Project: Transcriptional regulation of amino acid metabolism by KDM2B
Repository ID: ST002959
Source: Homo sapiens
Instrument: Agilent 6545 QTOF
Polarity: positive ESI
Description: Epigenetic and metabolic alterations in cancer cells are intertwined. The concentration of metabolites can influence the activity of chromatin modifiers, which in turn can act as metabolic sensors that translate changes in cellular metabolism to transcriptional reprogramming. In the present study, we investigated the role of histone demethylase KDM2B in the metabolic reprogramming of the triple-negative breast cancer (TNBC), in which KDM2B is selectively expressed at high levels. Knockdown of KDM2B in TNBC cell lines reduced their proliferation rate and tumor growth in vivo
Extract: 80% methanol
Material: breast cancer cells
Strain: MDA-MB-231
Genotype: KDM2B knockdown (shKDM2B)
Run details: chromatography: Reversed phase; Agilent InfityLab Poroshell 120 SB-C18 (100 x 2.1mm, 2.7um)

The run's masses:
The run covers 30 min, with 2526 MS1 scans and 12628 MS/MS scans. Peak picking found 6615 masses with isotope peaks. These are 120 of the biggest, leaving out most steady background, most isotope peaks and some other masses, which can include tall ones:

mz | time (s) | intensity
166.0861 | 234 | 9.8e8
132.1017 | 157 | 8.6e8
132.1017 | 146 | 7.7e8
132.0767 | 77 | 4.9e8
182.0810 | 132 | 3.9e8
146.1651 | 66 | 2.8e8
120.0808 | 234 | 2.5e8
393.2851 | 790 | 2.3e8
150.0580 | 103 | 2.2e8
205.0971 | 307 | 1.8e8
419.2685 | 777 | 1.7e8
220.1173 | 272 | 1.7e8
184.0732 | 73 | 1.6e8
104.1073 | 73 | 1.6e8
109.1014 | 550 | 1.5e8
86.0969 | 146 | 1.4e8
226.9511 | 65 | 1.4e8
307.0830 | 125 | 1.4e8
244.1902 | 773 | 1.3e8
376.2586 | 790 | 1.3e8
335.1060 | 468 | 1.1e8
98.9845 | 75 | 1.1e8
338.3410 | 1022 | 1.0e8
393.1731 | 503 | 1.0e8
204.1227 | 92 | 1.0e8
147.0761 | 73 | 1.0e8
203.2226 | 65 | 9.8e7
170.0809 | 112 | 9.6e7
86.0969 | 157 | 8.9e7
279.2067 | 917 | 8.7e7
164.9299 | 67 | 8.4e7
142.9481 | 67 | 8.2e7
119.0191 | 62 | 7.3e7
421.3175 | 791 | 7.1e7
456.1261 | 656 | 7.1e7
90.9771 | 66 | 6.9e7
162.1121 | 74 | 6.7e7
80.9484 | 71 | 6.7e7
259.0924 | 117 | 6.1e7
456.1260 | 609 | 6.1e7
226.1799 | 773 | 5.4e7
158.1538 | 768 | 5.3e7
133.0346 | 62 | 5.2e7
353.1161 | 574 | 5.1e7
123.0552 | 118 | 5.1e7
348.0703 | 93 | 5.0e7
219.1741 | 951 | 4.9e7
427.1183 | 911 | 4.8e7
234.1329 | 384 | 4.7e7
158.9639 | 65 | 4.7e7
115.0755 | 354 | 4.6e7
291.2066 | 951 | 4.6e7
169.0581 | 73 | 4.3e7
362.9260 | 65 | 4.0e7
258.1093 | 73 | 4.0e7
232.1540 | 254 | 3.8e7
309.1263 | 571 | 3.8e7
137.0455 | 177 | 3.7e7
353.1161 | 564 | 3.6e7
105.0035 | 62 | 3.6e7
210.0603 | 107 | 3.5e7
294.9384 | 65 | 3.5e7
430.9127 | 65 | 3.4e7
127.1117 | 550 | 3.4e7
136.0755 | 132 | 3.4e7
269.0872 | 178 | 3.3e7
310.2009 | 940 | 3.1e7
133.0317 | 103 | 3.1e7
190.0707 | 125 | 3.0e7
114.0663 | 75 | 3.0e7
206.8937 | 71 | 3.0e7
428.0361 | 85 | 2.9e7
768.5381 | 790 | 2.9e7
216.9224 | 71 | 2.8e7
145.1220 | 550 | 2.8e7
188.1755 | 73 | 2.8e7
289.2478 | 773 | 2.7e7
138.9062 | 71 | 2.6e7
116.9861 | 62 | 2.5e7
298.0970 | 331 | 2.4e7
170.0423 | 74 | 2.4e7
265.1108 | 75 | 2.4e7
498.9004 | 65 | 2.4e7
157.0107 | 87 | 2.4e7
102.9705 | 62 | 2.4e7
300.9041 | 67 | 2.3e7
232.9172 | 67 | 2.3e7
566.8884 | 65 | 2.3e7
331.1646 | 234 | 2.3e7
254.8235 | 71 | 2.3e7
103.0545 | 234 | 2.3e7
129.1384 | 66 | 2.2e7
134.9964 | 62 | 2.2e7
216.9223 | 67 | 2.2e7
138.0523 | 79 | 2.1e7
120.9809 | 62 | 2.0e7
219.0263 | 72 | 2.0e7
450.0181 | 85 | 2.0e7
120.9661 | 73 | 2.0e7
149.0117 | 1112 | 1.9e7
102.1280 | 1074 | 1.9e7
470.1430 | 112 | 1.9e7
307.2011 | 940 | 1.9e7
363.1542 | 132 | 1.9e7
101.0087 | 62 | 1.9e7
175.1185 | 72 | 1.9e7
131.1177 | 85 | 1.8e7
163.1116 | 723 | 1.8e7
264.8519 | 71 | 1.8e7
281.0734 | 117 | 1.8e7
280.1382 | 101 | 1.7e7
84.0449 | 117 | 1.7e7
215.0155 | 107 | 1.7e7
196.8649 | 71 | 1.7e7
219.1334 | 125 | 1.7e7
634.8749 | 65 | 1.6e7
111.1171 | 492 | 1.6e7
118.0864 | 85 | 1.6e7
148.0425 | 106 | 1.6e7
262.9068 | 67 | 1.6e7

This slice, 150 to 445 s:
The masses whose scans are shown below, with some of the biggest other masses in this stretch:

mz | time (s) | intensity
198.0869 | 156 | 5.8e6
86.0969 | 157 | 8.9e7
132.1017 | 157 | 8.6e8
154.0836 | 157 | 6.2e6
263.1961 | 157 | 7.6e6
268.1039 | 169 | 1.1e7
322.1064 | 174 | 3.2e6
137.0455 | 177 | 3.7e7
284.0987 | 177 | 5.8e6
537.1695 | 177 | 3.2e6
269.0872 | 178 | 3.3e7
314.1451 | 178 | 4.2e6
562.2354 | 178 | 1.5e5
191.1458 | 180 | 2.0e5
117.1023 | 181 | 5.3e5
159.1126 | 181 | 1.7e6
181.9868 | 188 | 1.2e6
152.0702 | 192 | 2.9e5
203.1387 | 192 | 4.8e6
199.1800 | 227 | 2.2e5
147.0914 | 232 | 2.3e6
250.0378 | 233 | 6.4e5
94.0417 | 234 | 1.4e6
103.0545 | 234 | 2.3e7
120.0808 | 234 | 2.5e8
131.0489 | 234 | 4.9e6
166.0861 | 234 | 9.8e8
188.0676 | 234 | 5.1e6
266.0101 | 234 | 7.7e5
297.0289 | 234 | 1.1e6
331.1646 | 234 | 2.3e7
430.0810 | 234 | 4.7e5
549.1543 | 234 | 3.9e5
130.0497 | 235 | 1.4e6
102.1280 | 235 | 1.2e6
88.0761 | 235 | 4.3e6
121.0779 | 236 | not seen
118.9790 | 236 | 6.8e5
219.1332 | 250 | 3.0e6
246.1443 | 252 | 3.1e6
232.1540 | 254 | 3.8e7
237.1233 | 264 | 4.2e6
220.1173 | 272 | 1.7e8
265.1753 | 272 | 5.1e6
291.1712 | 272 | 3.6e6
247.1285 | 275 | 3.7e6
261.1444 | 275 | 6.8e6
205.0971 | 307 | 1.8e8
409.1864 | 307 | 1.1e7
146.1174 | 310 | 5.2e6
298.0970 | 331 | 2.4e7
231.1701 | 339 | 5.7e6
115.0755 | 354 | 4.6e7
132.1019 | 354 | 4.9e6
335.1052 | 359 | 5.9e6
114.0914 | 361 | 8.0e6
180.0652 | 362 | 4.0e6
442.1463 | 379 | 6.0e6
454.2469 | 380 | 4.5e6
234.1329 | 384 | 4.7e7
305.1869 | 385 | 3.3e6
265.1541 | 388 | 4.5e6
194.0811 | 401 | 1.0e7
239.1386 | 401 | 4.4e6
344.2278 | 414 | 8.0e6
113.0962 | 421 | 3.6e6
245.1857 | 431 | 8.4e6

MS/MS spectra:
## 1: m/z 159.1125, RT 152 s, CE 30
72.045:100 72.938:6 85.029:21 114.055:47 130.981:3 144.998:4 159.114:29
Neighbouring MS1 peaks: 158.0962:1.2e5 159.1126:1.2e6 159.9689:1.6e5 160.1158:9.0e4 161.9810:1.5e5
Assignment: Tentatively N,N-dimethylmorpholine-4-carboxamide, CN(C)C(=O)N1CCOCC1 or a related isomer (C7H14N2O2, [M+H]+).
Structure candidates for C7H14N2O2 [M+H]+, most likely first:
- N,N-dimethylmorpholine-4-carboxamide, CN(C)C(=O)N1CCOCC1, p=40%
- none of these, p=60%
Assigned peaks:
- 159.114 precursor
- 114.055 C5H8NO2+ loss of C2H7N
- 85.029 C4H5O2+ loss of C3H10N2
- 72.045 C3H6NO+ loss of C4H9NO

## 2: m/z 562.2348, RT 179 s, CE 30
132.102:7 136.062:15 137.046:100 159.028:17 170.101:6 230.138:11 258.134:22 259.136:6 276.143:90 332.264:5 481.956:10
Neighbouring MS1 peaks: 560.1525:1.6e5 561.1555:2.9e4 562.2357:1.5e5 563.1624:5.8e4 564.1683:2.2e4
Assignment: By mass alone: 137.046 C5H5N4O+, 136.062 C5H6N5+.

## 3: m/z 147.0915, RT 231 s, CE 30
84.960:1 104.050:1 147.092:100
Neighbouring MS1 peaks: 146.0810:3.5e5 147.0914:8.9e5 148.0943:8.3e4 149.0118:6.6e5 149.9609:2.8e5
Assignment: [M+H]+ of C9H10N2; best candidate, uncertain: 2-Phenyl-2-imidazoline, c1ccc(C2=NCCN2)cc1. This scan alone may not settle the call.
Structure candidates for C9H10N2 [M+H]+, most likely first:
- 2-Phenyl-2-imidazoline, c1ccc(C2=NCCN2)cc1, p=63%
- aziridin-1-yl(phenyl)methanimine, N=C(c1ccccc1)N1CC1, p=3%
- none of these, p=34%
Assigned peaks:
- 147.092 precursor
- 104.050 C7H6N+ loss of C2H5N

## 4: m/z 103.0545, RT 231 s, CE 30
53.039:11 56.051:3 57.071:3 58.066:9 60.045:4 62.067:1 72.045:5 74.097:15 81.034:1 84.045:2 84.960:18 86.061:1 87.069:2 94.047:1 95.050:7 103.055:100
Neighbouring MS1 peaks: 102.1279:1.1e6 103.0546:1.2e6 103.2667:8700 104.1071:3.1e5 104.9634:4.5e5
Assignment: Unknown.

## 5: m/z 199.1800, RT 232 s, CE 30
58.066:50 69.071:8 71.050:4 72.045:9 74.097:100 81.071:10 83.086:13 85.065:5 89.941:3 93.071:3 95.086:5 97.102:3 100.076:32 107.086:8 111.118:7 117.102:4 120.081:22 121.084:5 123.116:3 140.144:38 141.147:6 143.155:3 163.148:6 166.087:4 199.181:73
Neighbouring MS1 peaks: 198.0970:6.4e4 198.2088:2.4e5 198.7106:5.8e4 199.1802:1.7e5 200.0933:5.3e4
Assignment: Tentative composition C11H23N2O+.
Assigned peaks:
- 199.181 precursor
- 140.144 C9H18N+ loss of C2H5NO
- 111.118 C8H15+ loss of C3H8N2O
- 107.086 C8H11+
- 100.076 C5H10NO+ loss of C6H13N
- 95.086 C7H11+ loss of C4H12N2O
- 85.065 C5H9O+ loss of C6H14N2
- 83.086 C6H11+ loss of C5H12N2O
- 81.071 C6H9+ loss of C5H14N2O
- 74.097 C4H12N+ loss of C7H11NO
- 72.045 C3H6NO+ loss of C8H17N
- 71.050 C4H7O+ loss of C7H16N2
- 69.071 C5H9+ loss of C6H14N2O
- 58.066 C3H8N+ loss of C8H15NO

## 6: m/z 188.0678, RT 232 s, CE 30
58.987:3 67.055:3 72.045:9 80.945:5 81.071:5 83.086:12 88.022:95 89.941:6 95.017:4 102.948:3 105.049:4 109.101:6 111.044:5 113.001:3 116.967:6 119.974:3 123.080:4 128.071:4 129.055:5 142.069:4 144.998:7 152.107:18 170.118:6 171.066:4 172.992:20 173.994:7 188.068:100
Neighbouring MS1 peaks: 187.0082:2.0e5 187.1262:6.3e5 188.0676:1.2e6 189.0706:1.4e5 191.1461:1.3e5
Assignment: Ion formula C9H11NNaO2+; adduct and structure open. Another ion of the same compound would help confirm this.

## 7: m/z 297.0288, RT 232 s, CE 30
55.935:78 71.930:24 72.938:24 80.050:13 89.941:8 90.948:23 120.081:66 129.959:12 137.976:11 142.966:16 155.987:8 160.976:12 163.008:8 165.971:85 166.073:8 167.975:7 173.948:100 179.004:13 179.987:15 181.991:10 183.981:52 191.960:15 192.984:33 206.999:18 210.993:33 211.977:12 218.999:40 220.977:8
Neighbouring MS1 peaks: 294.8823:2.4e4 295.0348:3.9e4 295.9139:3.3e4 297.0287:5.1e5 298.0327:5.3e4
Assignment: Reads as inorganic or metal-containing ion.

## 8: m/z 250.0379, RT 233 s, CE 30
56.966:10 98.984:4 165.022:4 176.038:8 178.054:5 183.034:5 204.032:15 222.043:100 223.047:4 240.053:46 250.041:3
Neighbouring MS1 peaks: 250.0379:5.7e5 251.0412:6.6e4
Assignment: Probably not a sample metabolite as such: calcium adduct ion, CaC10H12NO4+.

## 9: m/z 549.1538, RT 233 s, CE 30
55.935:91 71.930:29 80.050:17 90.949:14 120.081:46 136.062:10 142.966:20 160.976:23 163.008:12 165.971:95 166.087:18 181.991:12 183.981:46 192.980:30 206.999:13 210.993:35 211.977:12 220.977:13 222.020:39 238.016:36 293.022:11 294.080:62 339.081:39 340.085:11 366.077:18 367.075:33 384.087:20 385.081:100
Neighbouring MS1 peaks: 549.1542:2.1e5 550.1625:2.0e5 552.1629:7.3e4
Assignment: By mass alone: 166.087 C9H12NO2+, 136.062 C5H6N5+, 120.081 C8H10N+, 80.050 C5H6N+.

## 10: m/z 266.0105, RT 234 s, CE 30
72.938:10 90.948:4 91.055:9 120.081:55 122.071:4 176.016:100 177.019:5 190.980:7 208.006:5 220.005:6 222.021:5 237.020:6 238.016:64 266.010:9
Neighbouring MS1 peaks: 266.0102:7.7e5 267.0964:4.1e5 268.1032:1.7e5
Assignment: Probably not a sample metabolite as such: iron adduct ion, FeC10H12NO4+.

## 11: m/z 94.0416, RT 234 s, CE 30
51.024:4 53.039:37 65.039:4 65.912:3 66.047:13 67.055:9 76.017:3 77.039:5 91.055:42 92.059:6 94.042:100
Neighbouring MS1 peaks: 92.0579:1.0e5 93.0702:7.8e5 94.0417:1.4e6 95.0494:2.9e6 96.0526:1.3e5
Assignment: Losses from the precursor: CO to 66.047. By mass alone: 77.039 C6H5+.

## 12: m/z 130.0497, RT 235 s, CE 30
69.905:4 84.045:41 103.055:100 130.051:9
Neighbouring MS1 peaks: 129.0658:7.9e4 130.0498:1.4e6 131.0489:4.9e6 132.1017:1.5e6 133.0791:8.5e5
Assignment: Likely formula C5H7NO3 ([M+H]+, ion C5H8NO3+). Much of the strong signal is not assigned to this ion.

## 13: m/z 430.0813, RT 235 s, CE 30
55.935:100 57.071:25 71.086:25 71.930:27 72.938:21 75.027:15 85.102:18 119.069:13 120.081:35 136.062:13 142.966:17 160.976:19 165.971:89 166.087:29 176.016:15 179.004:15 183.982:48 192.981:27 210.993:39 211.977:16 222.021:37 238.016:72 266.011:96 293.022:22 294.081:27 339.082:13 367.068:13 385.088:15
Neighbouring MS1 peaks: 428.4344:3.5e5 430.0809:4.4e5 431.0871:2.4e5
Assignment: Probably not a sample metabolite as such: iron adduct ion, FeC16H25N3O5Cl+.

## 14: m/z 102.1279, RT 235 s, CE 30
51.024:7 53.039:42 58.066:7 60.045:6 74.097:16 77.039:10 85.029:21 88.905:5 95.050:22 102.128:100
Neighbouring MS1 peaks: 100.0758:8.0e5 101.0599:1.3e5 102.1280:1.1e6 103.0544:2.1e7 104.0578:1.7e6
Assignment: Tentative composition C6H16N+.

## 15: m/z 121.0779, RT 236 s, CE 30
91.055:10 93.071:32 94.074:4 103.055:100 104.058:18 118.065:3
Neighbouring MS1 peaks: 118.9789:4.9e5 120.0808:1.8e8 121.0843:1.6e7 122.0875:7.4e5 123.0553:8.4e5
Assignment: By mass alone: 93.071 C7H9+, 91.055 C7H7+.

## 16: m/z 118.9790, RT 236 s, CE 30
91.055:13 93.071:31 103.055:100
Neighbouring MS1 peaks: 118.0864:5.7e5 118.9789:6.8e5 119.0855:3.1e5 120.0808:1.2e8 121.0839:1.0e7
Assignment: Reads as inorganic or metal-containing ion. This scan alone may not settle the call.

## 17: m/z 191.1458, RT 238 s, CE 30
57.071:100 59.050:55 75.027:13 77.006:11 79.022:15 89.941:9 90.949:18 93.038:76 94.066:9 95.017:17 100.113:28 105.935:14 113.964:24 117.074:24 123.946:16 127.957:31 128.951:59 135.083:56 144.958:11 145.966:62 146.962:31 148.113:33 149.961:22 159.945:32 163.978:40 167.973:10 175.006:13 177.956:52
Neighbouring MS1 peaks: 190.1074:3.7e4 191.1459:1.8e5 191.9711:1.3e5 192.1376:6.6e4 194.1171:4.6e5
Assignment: Losses from the precursor: C4H8 to 135.083.

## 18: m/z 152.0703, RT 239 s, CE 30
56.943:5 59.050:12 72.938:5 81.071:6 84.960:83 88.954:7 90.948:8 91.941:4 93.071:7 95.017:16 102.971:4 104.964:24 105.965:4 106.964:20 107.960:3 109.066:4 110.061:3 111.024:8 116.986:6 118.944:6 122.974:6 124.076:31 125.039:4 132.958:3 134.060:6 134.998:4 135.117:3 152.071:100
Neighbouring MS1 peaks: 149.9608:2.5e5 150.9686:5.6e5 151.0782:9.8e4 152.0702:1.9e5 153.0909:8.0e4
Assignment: Likely formula C8H9NO2 ([M+H]+, ion C8H10NO2+). Much of the strong signal is not assigned to this ion.

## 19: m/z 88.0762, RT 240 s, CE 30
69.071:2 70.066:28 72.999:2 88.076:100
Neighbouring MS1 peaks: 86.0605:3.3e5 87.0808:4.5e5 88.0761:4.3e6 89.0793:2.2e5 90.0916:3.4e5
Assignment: Ion formula C4H10NO+; adduct and structure open.
Structure candidates, most likely first:
- Diethanolamine, OCCNCCO as [M+H-H2O]+, p=28%
- 1,2-dimethylaziridin-2-ol, CN1CC1(C)O as [M+H]+, p=5%
- 2-(1-Aziridinyl)ethanol, OCCN1CC1 as [M+H]+, p=4%
- none of these, p=63%
Assigned peaks:
- 88.076 precursor
- 70.066 C4H8N+ loss of H2O

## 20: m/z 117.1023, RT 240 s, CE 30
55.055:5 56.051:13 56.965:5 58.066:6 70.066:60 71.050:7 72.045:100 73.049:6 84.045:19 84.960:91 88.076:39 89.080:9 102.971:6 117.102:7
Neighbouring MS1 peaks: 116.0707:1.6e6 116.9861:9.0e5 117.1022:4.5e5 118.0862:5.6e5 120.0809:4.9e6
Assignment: Likely formula C5H12N2O ([M+H]+, ion C5H13N2O+). The spectrum may be mixed.
Structure candidates for C5H12N2O [M+H]+, most likely first:
- Tetramethylurea, CN(C)C(=O)N(C)C, p=39%
- none of these, p=61%
Assigned peaks:
- 117.102 precursor
- 88.076 C4H10NO+ loss of CH3N
- 72.045 C3H6NO+ loss of C2H7N
- 71.050 C4H7O+ loss of CH6N2
- 70.066 C4H8N+ loss of CH5NO
- 58.066 C3H8N+ loss of C2H5NO
- 56.051 C3H6N+ loss of C2H7NO
- 55.055 C4H7+ loss of CH6N2O

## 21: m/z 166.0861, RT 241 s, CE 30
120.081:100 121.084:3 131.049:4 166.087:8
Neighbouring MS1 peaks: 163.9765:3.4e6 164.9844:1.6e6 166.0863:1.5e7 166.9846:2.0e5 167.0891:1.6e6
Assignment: Appears at about the same time as scan 6, and the two masses fit one molecule, C9H11NO2, as [M+Na]+ there and [M+H]+ here. [M+H]+ of Phenylalanine (C9H11NO2); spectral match. NC(Cc1ccccc1)C(=O)O. (Carboxylic acids and derivatives).
Assigned peaks:
- 166.087 precursor
- 131.049 C9H7O+ loss of H2O + NH3
- 120.081 C8H10N+ loss of CH2O2

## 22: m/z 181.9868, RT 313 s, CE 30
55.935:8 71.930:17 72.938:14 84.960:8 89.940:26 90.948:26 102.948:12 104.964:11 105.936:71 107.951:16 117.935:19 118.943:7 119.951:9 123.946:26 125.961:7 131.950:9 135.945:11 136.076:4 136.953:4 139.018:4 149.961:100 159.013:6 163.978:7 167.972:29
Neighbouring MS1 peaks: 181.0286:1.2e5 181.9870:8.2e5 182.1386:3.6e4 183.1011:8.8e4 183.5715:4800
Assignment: Reads as inorganic or metal-containing ion.

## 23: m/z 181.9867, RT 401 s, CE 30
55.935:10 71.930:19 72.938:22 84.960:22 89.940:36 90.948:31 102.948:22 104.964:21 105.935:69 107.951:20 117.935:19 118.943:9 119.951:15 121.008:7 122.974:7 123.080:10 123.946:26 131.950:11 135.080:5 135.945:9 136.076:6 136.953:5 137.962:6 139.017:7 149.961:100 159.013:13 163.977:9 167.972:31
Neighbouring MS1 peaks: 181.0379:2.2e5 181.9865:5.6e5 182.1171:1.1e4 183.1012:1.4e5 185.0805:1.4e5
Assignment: Reads as inorganic or metal-containing ion.

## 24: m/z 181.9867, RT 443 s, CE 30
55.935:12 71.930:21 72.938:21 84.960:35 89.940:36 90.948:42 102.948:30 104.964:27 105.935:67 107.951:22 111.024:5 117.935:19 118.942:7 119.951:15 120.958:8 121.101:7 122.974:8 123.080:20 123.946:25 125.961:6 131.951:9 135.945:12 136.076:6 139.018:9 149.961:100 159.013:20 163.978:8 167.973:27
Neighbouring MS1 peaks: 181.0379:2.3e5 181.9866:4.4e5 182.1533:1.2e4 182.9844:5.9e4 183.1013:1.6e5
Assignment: Reads as inorganic or metal-containing ion.

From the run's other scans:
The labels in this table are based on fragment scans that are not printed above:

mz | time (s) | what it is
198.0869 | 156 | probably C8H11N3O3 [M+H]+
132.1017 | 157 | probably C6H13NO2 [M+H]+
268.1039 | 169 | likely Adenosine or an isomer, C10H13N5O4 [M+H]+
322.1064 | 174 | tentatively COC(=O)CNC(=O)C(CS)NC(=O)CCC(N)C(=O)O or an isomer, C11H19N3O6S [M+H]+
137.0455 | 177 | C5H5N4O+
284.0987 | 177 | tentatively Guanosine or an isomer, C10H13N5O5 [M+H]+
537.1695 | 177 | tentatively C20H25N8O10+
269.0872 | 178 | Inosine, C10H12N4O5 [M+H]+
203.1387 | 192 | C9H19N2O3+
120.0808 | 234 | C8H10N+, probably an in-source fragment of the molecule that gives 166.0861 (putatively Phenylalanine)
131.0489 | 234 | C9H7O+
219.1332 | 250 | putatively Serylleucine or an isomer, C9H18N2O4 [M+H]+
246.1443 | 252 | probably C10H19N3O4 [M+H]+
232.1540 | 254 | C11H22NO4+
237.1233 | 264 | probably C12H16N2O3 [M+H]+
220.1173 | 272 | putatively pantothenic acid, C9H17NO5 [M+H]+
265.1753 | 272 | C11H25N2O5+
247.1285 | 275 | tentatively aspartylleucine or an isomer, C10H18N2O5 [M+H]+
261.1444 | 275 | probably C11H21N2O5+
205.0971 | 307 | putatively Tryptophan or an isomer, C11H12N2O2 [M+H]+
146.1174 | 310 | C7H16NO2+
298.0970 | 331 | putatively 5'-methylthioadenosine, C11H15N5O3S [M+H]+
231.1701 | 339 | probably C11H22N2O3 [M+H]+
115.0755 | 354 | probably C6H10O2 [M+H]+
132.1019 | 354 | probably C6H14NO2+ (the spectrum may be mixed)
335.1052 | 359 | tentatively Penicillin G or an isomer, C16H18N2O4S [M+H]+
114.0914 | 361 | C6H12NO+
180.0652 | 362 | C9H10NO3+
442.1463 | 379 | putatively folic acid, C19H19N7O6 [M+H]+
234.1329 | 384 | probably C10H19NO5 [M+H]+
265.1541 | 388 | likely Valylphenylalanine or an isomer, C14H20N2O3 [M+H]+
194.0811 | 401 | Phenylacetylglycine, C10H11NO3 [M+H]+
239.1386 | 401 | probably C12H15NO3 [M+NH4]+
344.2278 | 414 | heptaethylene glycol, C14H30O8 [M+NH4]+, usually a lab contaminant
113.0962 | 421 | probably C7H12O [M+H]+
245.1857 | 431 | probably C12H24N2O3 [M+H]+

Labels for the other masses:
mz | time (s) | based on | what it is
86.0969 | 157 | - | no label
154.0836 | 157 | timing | probably [M+Na]+ of the molecule that gives 132.1017 (C6H13NO2)
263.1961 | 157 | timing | probably [2M+H]+ of the molecule that gives 132.1017 (C6H13NO2)
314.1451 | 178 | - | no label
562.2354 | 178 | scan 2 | no label
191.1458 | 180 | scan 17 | no label
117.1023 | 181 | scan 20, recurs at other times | probably C5H12N2O [M+H]+ (the spectrum may be mixed) (perhaps background, or a peak's tail)
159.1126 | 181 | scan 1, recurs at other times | tentatively N,N-dimethylmorpholine-4-carboxamide or an isomer, C7H14N2O2 [M+H]+ (perhaps background, or a peak's tail)
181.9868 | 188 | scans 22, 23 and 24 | probably an inorganic or metal-containing ion
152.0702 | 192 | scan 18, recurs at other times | probably C8H9NO2 [M+H]+ (the spectrum may be mixed) (perhaps background, or a peak's tail)
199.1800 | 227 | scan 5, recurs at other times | tentatively C11H23N2O+ (perhaps background, or a peak's tail)
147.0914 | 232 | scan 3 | tentatively 2-Phenyl-2-imidazoline, C9H10N2 [M+H]+
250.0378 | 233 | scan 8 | probably a calcium adduct ion
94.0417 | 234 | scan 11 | no label
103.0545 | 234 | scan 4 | no label
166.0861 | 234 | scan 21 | putatively Phenylalanine, C9H11NO2 [M+H]+
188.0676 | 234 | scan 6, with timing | probably [M+Na]+ of the molecule that gives 166.0861 (putatively Phenylalanine)
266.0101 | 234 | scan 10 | probably an iron adduct ion
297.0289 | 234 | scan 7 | probably an inorganic or metal-containing ion
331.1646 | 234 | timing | probably [2M+H]+ of the molecule that gives 166.0861 (putatively Phenylalanine)
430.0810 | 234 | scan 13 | probably an iron adduct ion
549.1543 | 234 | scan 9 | no label
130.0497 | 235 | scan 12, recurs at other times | probably C5H7NO3 [M+H]+ (the spectrum may be mixed) (perhaps background, or a peak's tail)
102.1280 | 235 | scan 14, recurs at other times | tentatively C6H16N+ (perhaps background, or a peak's tail)
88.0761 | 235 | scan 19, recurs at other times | C4H10NO+ (perhaps background, or a peak's tail)
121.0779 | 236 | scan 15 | no label
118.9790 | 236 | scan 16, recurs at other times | probably an inorganic or metal-containing ion (perhaps background, or a peak's tail)
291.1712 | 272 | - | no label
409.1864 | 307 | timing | probably [2M+H]+ of the molecule that gives 205.0971 (putatively Tryptophan or an isomer)
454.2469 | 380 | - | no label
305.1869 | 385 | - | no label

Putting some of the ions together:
- At 157 s, 3 masses probably come from one molecule, C6H13NO2: 132.1017 [M+H]+, 154.0836 [M+Na]+ and 263.1961 [2M+H]+.
- At 234 s, 4 masses probably come from one molecule, putatively Phenylalanine (C9H11NO2): 166.0861 [M+H]+, 188.0676 [M+Na]+, 331.1646 [2M+H]+ and 120.0808 fragment.
- At 307 s, 2 masses probably come from one molecule, putatively Tryptophan or an isomer (C11H12N2O2): 205.0971 [M+H]+ and 409.1864 [2M+H]+.